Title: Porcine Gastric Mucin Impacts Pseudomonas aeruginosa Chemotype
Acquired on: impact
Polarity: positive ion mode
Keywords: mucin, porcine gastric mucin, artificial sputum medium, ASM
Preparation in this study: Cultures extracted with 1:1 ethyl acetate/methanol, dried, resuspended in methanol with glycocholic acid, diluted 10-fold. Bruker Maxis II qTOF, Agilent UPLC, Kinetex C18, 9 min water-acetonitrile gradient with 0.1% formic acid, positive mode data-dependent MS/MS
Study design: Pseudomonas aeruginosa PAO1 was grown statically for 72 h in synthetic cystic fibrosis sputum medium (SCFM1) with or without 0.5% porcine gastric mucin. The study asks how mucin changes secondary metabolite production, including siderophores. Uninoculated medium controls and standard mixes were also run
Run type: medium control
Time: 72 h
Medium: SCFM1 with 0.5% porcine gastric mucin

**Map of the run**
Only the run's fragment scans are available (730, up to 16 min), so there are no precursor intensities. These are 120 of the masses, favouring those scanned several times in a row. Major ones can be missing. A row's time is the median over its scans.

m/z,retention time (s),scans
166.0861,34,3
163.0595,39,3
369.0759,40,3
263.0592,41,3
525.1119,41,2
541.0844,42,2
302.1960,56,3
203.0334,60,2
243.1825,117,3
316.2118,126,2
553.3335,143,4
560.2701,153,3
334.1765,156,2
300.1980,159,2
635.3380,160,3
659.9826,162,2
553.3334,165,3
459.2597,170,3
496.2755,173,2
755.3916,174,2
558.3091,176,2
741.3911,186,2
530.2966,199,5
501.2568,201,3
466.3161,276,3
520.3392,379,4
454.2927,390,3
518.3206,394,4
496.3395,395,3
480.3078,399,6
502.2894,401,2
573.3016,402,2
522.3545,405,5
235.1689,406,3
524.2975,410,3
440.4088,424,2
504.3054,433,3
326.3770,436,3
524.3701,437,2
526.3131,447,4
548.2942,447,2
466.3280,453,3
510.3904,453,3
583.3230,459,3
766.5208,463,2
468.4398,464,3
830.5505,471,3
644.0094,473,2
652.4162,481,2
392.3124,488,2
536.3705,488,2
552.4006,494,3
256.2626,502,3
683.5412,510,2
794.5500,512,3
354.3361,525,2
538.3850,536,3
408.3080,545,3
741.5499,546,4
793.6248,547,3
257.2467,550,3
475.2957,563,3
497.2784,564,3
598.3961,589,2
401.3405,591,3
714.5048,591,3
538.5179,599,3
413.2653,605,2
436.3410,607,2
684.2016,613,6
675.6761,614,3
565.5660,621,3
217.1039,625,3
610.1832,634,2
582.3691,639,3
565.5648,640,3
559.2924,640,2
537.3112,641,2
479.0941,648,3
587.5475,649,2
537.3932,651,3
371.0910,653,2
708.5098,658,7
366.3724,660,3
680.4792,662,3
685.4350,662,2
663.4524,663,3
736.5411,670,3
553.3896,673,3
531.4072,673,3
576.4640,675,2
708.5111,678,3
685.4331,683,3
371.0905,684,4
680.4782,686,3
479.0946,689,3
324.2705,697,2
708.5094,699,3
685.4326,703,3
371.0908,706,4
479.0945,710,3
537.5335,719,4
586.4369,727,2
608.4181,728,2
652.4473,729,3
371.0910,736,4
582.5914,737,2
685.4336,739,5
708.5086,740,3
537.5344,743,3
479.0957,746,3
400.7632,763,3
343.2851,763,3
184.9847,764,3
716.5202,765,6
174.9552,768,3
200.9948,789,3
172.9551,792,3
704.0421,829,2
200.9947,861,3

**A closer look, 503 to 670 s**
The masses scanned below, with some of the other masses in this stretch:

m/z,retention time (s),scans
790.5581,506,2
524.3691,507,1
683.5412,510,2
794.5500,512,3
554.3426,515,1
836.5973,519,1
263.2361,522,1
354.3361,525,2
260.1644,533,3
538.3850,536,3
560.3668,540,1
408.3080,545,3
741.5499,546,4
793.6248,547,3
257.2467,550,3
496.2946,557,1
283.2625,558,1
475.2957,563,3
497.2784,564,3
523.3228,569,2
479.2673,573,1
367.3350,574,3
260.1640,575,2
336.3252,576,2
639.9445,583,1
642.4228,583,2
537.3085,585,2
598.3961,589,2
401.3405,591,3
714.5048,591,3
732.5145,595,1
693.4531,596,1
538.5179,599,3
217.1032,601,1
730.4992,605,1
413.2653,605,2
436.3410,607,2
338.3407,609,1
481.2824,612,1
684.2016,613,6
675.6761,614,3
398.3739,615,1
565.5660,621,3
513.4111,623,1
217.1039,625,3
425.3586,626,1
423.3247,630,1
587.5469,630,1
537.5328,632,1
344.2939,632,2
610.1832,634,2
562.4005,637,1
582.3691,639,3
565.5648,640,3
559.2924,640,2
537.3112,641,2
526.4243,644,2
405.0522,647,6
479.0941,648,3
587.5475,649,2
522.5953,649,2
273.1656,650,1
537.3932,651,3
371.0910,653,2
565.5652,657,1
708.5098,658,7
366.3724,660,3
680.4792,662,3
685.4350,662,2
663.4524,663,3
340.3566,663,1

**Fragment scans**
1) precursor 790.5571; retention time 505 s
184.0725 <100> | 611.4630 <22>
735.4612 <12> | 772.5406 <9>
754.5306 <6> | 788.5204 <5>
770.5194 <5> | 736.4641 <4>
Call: Ion formula C42H81NO10P+; adduct and structure open. Confidence 0.97. Likely class: Glycerophospholipids.
Peaks:
  184.0725 C5H15NO4P+
  754.5306 C42H77NO8P+
  772.5406 C42H79NO9P+

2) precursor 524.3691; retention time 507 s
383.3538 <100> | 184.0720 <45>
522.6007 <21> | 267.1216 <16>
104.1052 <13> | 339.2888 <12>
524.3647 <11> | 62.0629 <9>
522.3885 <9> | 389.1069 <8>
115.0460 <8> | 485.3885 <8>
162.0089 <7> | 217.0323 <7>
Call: Ion formula probably C26H55NO7P+.

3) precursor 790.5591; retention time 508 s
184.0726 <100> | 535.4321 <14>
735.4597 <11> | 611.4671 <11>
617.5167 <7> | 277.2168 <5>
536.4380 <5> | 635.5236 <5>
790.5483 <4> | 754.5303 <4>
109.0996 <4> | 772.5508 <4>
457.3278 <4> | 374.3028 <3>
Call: A weak lead: PC 34:2;O2, C42H80NO10P, [M+H]+. Confidence 0.66.
Peaks:
  109.0996 C8H13+
  184.0726 C5H15NO4P+
  535.4321 C33H59O5+
  635.5236 C39H71O6+
  754.5303 C42H77NO8P+
  790.5483 precursor

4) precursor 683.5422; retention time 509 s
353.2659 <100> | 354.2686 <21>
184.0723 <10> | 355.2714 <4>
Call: Ion formula C38H76NaO8+; adduct and structure open. Confidence 0.95.

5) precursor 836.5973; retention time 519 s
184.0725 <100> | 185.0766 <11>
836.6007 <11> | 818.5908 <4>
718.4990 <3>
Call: A weak lead: PC 36:1;O3, C44H86NO11P, [M+H]+. Confidence 0.56.
Peaks:
  184.0725 C5H15NO4P+
  836.6007 precursor

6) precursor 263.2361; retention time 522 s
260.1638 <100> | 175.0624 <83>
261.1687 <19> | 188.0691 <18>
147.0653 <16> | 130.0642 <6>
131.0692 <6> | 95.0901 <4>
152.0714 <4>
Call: Ion formula probably C18H31O+. Another ion of the same compound would help confirm this. Some main peaks are unassigned, so the spectrum may be mixed.

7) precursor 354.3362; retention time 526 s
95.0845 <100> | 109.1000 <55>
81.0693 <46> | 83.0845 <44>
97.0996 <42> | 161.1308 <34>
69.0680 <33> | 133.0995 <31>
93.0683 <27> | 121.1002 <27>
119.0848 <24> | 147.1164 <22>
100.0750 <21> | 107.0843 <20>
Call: C22H44NO2+; most likely C22H43NO2 as [M+H]+. No structure assigned. Confidence 0.72.
Peaks:
  81.0693 C6H9+
  83.0845 C6H11+
  93.0683 C7H9+
  95.0845 C7H11+
  100.0750 C5H10NO+
  107.0843 C8H11+
  109.1000 C8H13+
  119.0848 C9H11+
  121.1002 C9H13+
  133.0995 C10H13+
  147.1164 C11H15+
  161.1308 C12H17+

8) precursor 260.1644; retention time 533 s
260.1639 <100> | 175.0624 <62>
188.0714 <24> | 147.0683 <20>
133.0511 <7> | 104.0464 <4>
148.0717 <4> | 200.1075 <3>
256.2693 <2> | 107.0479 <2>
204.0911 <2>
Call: [M+H]+ of 2-heptyl-3-hydroxy-4(1H)-Quinolone (C16H21NO2); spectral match. C(CCCCC)Cc1[nH]c2ccccc2c(=O)c1O. Compound class: Organoheterocyclic compounds > Quinolines and derivatives.
Peaks:
  133.0511 C8H7NO+•
  175.0624 C10H9NO2+•
  260.1639 precursor

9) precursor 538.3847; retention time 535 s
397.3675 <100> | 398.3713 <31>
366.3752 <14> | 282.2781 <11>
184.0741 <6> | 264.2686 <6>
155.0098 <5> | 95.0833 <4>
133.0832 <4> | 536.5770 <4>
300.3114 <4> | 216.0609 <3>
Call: Ion formula C27H57NO7P+; adduct and structure open. A better scan would help confirm this.

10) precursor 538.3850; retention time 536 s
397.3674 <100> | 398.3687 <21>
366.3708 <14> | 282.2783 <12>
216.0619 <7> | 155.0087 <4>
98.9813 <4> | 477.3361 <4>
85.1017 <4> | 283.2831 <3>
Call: LPE 22:0, C27H56NO7P, [M+H]+; lysophosphatidylethanolamine by its class-specific fragments.
Peaks:
  155.0087 C3H8O5P+
  216.0619 C5H15NO6P+
  282.2783 C18H36NO+
  366.3708 C24H48NO+
  397.3674 C25H49O3+

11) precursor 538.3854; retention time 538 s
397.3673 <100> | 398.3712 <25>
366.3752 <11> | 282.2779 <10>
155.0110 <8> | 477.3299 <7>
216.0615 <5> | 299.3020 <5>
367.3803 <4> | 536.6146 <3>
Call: Lipid: LPE 22:0 (C27H56NO7P, [M+H]+). Branching and the place of the chain on the backbone are not determined.
Peaks:
  216.0615 C5H15NO6P+
  282.2779 C18H36NO+
  397.3673 C25H49O3+
  477.3299 C25H50O6P+

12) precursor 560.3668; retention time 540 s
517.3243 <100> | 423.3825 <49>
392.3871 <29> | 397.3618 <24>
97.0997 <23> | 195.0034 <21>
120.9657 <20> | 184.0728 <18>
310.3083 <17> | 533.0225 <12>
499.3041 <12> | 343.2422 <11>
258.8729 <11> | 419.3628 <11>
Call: Comes out with scan 10, and the two masses fit one molecule, C27H56NO7P, as [M+H]+ there and [M+Na]+ here. Likely the lipid LPE 22:0 (C27H56NO7P, [M+Na]+). Confidence 0.78.
Peaks:
  97.0997 C7H13+
  310.3083 C20H40NO+
  392.3871 C26H50NO+
  419.3628 C24H52O3P+
  517.3243 C25H51NaO7P+

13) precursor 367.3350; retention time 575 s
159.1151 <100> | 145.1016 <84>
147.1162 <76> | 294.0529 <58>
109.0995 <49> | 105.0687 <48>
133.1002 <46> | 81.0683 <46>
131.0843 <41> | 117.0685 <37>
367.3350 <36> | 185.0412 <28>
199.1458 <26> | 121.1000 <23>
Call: Ion formula C27H43+; adduct and structure open. Confidence 0.96. Likely class: Steroids and steroid derivatives.
Peaks:
  105.0687 C8H9+
  109.0995 C8H13+
  117.0685 C9H9+
  121.1000 C9H13+
  131.0843 C10H11+
  133.1002 C10H13+
  147.1162 C11H15+
  159.1151 C12H15+
  199.1458 C15H19+
  367.3350 precursor
Possible structures for C27H42 [M+H]+ (probability):
  0.16 CC(C)=CCCC(C)C1CCC2C3CC=C4C=CCCC4(C)C3CCC12C
  0.84 none of these

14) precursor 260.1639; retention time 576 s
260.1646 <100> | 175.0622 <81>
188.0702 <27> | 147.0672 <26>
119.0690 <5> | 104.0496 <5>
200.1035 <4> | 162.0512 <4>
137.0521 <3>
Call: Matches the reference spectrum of 2-heptyl-3-hydroxy-4(1H)-Quinolone. Formula C16H21NO2, ion [M+H]+, structure CCCCCCCc1[nH]c2ccccc2c(=O)c1O. Compound class: Organoheterocyclic compounds > Quinolines and derivatives.
Peaks:
  104.0496 C7H6N+
  147.0672 C9H9NO+•
  175.0622 C10H9NO2+•
  188.0702 C11H10NO2+
  260.1646 precursor

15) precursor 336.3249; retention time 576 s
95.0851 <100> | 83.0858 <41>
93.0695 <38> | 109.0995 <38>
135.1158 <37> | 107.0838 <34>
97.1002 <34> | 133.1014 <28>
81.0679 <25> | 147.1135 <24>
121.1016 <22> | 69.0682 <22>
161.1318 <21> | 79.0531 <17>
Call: Ion formula C22H42NO+; adduct and structure open. Confidence 0.92.
Peaks:
  79.0531 C6H7+
  83.0858 C6H11+
  93.0695 C7H9+
  95.0851 C7H11+
  97.1002 C7H13+
  135.1158 C10H15+
  161.1318 C12H17+

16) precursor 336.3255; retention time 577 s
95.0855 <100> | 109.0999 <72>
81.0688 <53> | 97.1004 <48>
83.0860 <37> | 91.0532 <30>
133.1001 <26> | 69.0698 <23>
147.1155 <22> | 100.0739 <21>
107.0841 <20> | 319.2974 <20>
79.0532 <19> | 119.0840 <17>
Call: Ion formula C22H42NO+; adduct and structure open. Confidence 0.92.
Peaks:
  69.0698 C5H9+
  79.0532 C6H7+
  81.0688 C6H9+
  91.0532 C7H7+
  95.0855 C7H11+
  97.1004 C7H13+
  107.0841 C8H11+
  109.0999 C8H13+
  119.0840 C9H11+
  133.1001 C10H13+
  147.1155 C11H15+
  319.2974 C22H39O+

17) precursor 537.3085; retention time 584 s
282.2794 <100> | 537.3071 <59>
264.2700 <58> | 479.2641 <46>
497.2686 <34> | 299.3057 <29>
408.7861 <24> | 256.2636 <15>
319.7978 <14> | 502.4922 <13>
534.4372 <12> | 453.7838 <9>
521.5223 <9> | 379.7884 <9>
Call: No confident formula. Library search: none.

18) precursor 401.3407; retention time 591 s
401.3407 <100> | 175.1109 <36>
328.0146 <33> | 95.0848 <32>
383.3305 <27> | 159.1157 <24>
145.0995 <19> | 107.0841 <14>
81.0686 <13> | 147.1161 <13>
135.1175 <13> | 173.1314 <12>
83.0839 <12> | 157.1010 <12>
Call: C27H45O2+; most likely C27H44O2 as [M+H]+. No structure assigned. Confidence 0.91. Likely class: Steroids and steroid derivatives.
Peaks:
  81.0686 C6H9+
  95.0848 C7H11+
  107.0841 C8H11+
  145.0995 C11H13+
  147.1161 C11H15+
  157.1010 C12H13+
  159.1157 C12H15+
  173.1314 C13H17+
  175.1109 C12H15O+
  383.3305 C27H43O+
  401.3407 precursor
Possible structures for C27H44O2 [M+H]+ (probability):
  0.22 alfacalcidol, C=C1C(=CC=C2CCCC3(C)C2CCC3C(C)CCCC(C)C)CC(O)CC1O
  0.19 7-Oxocholesterol, CC(C)CCCC(C)C1CCC2C3C(=O)C=C4CC(O)CCC4(C)C3CCC12C
  0.06 25-Hydroxytachysterol 3, CC1=C(C=CC2=CCCC3(C)C2CCC3C(C)CCCC(C)(C)O)CC(O)CC1
  0.06 CC(C)CCCC(C)C1CCC2C3C(C=O)=C4CC(O)CCC4(C)C3CCC12C
  0.47 none of these

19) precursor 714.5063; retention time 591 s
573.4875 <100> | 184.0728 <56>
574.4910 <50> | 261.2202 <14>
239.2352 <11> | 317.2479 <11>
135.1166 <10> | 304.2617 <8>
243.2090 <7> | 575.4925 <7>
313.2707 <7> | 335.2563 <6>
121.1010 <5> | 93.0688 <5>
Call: Ion formula C39H73NO8P+; adduct and structure open. Confidence 1.00. Likely class: Glycerophospholipids.
Peaks:
  93.0688 C7H9+
  121.1010 C9H13+
  135.1166 C10H15+
  184.0728 C5H15NO4P+
  239.2352 C16H31O+
  243.2090 C18H27+
  261.2202 C18H29O+
  304.2617 C20H34NO+
  313.2707 C19H37O3+
  335.2563 C21H35O3+
  574.4910 C33H69NO4P+

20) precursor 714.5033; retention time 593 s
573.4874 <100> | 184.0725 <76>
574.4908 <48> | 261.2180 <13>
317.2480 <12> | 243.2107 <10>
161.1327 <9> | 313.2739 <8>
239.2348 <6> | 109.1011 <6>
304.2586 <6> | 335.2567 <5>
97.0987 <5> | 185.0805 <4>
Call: Ion formula C39H73NO8P+; adduct and structure open. Confidence 1.00. Likely class: Glycerophospholipids.
Peaks:
  109.1011 C8H13+
  184.0725 C5H15NO4P+
  185.0805 C9H13O4+
  239.2348 C16H31O+
  335.2567 C21H35O3+
  573.4874 C37H65O4+

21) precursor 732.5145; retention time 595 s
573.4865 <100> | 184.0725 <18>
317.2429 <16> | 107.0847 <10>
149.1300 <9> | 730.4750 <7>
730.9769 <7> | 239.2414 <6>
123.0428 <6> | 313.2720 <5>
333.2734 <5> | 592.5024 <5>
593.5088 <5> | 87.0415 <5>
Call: Ion formula C39H75NO9P+; adduct and structure open. Confidence 0.95.
Peaks:
  107.0847 C8H11+
  123.0428 C7H7O2+
  184.0725 C5H15NO4P+
  313.2720 C19H37O3+
  573.4865 C37H65O4+
  592.5024 C33H71NO5P+
  593.5088 C37H69O5+

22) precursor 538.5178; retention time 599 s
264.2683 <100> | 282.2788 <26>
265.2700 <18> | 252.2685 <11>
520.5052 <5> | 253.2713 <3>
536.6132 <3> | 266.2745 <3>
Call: ceramide; Cer 18:1;O2/16:0; C34H67NO3; [M+H]+.
Peaks:
  264.2683 C18H34N+
  282.2788 C18H36NO+
  520.5052 C34H66NO2+

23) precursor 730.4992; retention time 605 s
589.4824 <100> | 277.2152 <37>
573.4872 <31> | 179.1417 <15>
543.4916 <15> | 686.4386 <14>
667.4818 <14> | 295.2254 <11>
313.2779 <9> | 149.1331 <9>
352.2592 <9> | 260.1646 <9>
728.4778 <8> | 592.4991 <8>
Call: C39H73NO9P+; most likely C39H72NO9P as [M+H]+. No structure assigned. Confidence 0.97.
Peaks:
  179.1417 C12H19O+
  277.2152 C18H29O2+
  295.2254 C18H31O3+
  352.2592 C17H39NO4P+
  573.4872 C37H65O4+
  589.4824 C37H65O5+
  686.4386 C36H65NO9P+

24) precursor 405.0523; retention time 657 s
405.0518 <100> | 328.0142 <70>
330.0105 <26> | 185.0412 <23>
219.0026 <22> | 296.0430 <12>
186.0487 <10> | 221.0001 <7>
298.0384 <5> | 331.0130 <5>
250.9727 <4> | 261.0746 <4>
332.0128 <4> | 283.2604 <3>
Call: C24H18ClS2+; most likely C24H18ClS2 as [M]+. No structure assigned.

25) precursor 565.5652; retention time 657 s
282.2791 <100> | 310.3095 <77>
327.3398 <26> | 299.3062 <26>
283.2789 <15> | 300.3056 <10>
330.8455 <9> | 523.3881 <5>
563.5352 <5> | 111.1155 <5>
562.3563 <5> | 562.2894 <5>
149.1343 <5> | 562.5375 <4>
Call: Ion formula C36H73N2O2+; adduct and structure open. A better scan would help confirm this.

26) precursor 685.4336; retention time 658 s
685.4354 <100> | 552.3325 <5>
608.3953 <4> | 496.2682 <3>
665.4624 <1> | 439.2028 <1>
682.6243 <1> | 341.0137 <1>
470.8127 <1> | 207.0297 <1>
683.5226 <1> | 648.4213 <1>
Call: Ion formula probably C42H63NaO4P+. Another ion of the same compound would help confirm this.

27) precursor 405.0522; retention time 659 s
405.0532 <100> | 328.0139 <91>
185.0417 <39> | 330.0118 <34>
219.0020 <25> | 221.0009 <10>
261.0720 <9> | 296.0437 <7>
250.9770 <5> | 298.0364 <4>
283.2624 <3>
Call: C24H18ClS2+; most likely C24H18ClS2 as [M]+. No structure assigned. Confidence 0.89.
Peaks:
  185.0417 C12H9S+
  219.0020 C12H8ClS+
  261.0720 C18H13S+
  328.0139 C18H13ClS2+•
  405.0532 precursor
Possible structures for C24H18ClS2 [M]+ (probability):
  0.18 Clc1ccc(Sc2ccc([S+](c3ccccc3)c3ccccc3)cc2)cc1 (in silico)
  0.08 (4-chlorophenyl)-phenyl-(4-phenylsulfanylphenyl)sulfanium, Clc1ccc([S+](c2ccccc2)c2ccc(Sc3ccccc3)cc2)cc1
  0.74 none of these

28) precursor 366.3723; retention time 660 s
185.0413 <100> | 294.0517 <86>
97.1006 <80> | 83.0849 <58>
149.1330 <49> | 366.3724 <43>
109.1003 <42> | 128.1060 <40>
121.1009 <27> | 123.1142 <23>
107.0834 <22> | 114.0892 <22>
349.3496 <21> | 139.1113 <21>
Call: Ion formula probably C24H48NO+. A better scan would help confirm this.

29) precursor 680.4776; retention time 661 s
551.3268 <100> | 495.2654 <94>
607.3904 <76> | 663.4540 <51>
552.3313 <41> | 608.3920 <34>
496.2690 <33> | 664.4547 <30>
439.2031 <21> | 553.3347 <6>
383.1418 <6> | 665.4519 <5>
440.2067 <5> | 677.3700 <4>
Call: Likely Tris(2,4-di-tert-butylphenyl)phosphate, CC(C)(C)c1ccc(OP(=O)(Oc2ccc(C(C)(C)C)cc2C(C)(C)C)Oc2ccc(C(C)(C)C)cc2C(C)(C)C)c(C(C)(C)C)c1 (C42H63O4P, [M+NH4]+). Confidence 0.80. Likely class: Organic phosphoric acids and derivatives.
Peaks:
  495.2654 C30H40O4P+
  551.3268 C34H48O4P+
  607.3904 C38H56O4P+
  664.4547 C42H65O4P+•
Possible structures for C42H63O4P [M+NH4]+ (probability):
  0.80 Tris(2,4-di-tert-butylphenyl)phosphate, CC(C)(C)c1ccc(OP(=O)(Oc2ccc(C(C)(C)C)cc2C(C)(C)C)Oc2ccc(C(C)(C)C)cc2C(C)(C)C)c(C(C)(C)C)c1
  0.20 none of these

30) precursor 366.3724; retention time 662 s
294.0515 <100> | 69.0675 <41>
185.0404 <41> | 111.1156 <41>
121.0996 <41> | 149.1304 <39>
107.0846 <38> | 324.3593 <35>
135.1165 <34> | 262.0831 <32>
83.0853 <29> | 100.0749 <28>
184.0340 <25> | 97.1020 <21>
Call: Ion formula probably C24H48NO+.

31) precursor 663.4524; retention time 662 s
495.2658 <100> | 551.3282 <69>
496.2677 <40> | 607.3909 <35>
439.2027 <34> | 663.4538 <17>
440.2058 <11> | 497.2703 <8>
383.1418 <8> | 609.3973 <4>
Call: Elutes with scan 29, and the two masses fit one molecule, C42H63O4P, as [M+NH4]+ there and [M+H]+ here. The ion is then C42H64O4P+.

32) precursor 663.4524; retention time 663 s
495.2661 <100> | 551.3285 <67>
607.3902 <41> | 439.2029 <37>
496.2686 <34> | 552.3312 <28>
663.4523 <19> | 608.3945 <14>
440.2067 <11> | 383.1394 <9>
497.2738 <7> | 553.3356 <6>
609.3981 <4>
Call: Comes out with scan 29, and together they fit one molecule, C42H63O4P, as [M+NH4]+ there and [M+H]+ here. That would make the ion C42H64O4P+.

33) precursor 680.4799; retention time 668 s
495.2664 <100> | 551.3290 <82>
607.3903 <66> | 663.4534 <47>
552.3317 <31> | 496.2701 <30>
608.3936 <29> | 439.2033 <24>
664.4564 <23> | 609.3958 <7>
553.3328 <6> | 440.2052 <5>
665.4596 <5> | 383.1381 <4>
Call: Ion formula probably C42H67NO4P+.

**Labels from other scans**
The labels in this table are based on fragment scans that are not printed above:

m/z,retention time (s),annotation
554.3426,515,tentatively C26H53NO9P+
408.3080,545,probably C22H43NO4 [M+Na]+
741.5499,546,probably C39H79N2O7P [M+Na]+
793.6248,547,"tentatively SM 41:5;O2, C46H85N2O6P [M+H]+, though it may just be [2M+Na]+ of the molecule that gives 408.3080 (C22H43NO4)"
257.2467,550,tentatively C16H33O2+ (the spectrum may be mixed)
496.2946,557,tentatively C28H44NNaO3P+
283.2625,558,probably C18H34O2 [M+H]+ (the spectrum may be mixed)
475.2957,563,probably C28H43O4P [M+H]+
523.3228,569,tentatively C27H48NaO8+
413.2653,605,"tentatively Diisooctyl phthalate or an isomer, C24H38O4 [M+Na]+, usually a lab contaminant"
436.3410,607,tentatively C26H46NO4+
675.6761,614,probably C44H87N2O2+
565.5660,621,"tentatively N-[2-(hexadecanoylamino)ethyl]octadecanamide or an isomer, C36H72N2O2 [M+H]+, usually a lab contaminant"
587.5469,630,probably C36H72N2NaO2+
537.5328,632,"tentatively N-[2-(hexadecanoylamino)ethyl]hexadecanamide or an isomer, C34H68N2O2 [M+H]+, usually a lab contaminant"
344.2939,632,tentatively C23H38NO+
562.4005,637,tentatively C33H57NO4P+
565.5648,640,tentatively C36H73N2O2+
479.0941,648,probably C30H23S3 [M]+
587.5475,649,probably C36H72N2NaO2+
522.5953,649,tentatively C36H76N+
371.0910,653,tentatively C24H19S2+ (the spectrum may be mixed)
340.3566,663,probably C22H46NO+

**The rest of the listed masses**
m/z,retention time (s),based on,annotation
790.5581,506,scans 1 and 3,"tentatively PC 34:2;O2, C42H80NO10P [M+H]+"
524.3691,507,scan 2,tentatively C26H55NO7P+
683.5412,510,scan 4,C38H76NaO8+
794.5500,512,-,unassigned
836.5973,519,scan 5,"tentatively PC 36:1;O3, C44H86NO11P [M+H]+"
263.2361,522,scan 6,tentatively C18H31O+ (the spectrum may be mixed)
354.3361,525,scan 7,probably C22H43NO2 [M+H]+
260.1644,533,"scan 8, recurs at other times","putatively 2-heptyl-3-hydroxy-4(1H)-Quinolone, C16H21NO2 [M+H]+ (perhaps background, or a peak's tail)"
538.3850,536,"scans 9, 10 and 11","LPE 22:0, C27H56NO7P [M+H]+"
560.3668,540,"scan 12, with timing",probably [M+Na]+ of the molecule that gives 538.3850 (LPE 22:0)
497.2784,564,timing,probably [M+Na]+ of the molecule that gives 475.2957 (C28H43O4P)
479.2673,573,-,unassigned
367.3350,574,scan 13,C27H43+
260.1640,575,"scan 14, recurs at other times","putatively 2-heptyl-3-hydroxy-4(1H)-Quinolone, C16H21NO2 [M+H]+ (perhaps background, or a peak's tail)"
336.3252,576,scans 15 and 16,C22H42NO+
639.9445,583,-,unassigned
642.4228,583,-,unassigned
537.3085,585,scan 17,unassigned
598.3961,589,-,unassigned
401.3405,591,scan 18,probably C27H44O2 [M+H]+
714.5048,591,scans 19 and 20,C39H73NO8P+
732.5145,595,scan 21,C39H75NO9P+
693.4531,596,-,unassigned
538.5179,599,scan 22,"Cer 18:1;O2/16:0, C34H67NO3 [M+H]+"
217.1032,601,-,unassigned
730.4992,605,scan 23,probably C39H72NO9P [M+H]+
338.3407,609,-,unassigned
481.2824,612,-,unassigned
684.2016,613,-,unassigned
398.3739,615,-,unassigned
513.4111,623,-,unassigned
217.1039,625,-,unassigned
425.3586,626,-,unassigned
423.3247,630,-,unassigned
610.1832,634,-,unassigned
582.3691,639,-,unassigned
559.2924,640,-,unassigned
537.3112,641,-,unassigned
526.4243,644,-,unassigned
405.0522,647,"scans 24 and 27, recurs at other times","probably C24H18ClS2 [M]+ (perhaps background, or a peak's tail)"
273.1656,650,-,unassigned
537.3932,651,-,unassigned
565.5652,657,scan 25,probably C36H73N2O2+
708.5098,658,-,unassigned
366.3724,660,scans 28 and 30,tentatively C24H48NO+
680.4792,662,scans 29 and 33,"likely Tris(2,4-di-tert-butylphenyl)phosphate, C42H63O4P [M+NH4]+, usually a lab contaminant"
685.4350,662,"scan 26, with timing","probably [M+Na]+ of the molecule that gives 680.4792 (likely Tris(2,4-di-tert-butylphenyl)phosphate), usually a lab contaminant"
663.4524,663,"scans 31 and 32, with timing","probably [M+H]+ of the molecule that gives 680.4792 (likely Tris(2,4-di-tert-butylphenyl)phosphate), usually a lab contaminant"

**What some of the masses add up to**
- At 536 s, 2 masses probably come from one molecule, LPE 22:0 (C27H56NO7P): 538.3850 [M+H]+ and 560.3668 [M+Na]+.
- At 563 s, 2 masses probably come from one molecule, C28H43O4P: 475.2957 [M+H]+ and 497.2784 [M+Na]+.
- At 662 s, 3 masses probably come from one molecule, likely Tris(2,4-di-tert-butylphenyl)phosphate (C42H63O4P), usually a lab contaminant: 680.4792 [M+NH4]+, 663.4524 [M+H]+ and 685.4350 [M+Na]+.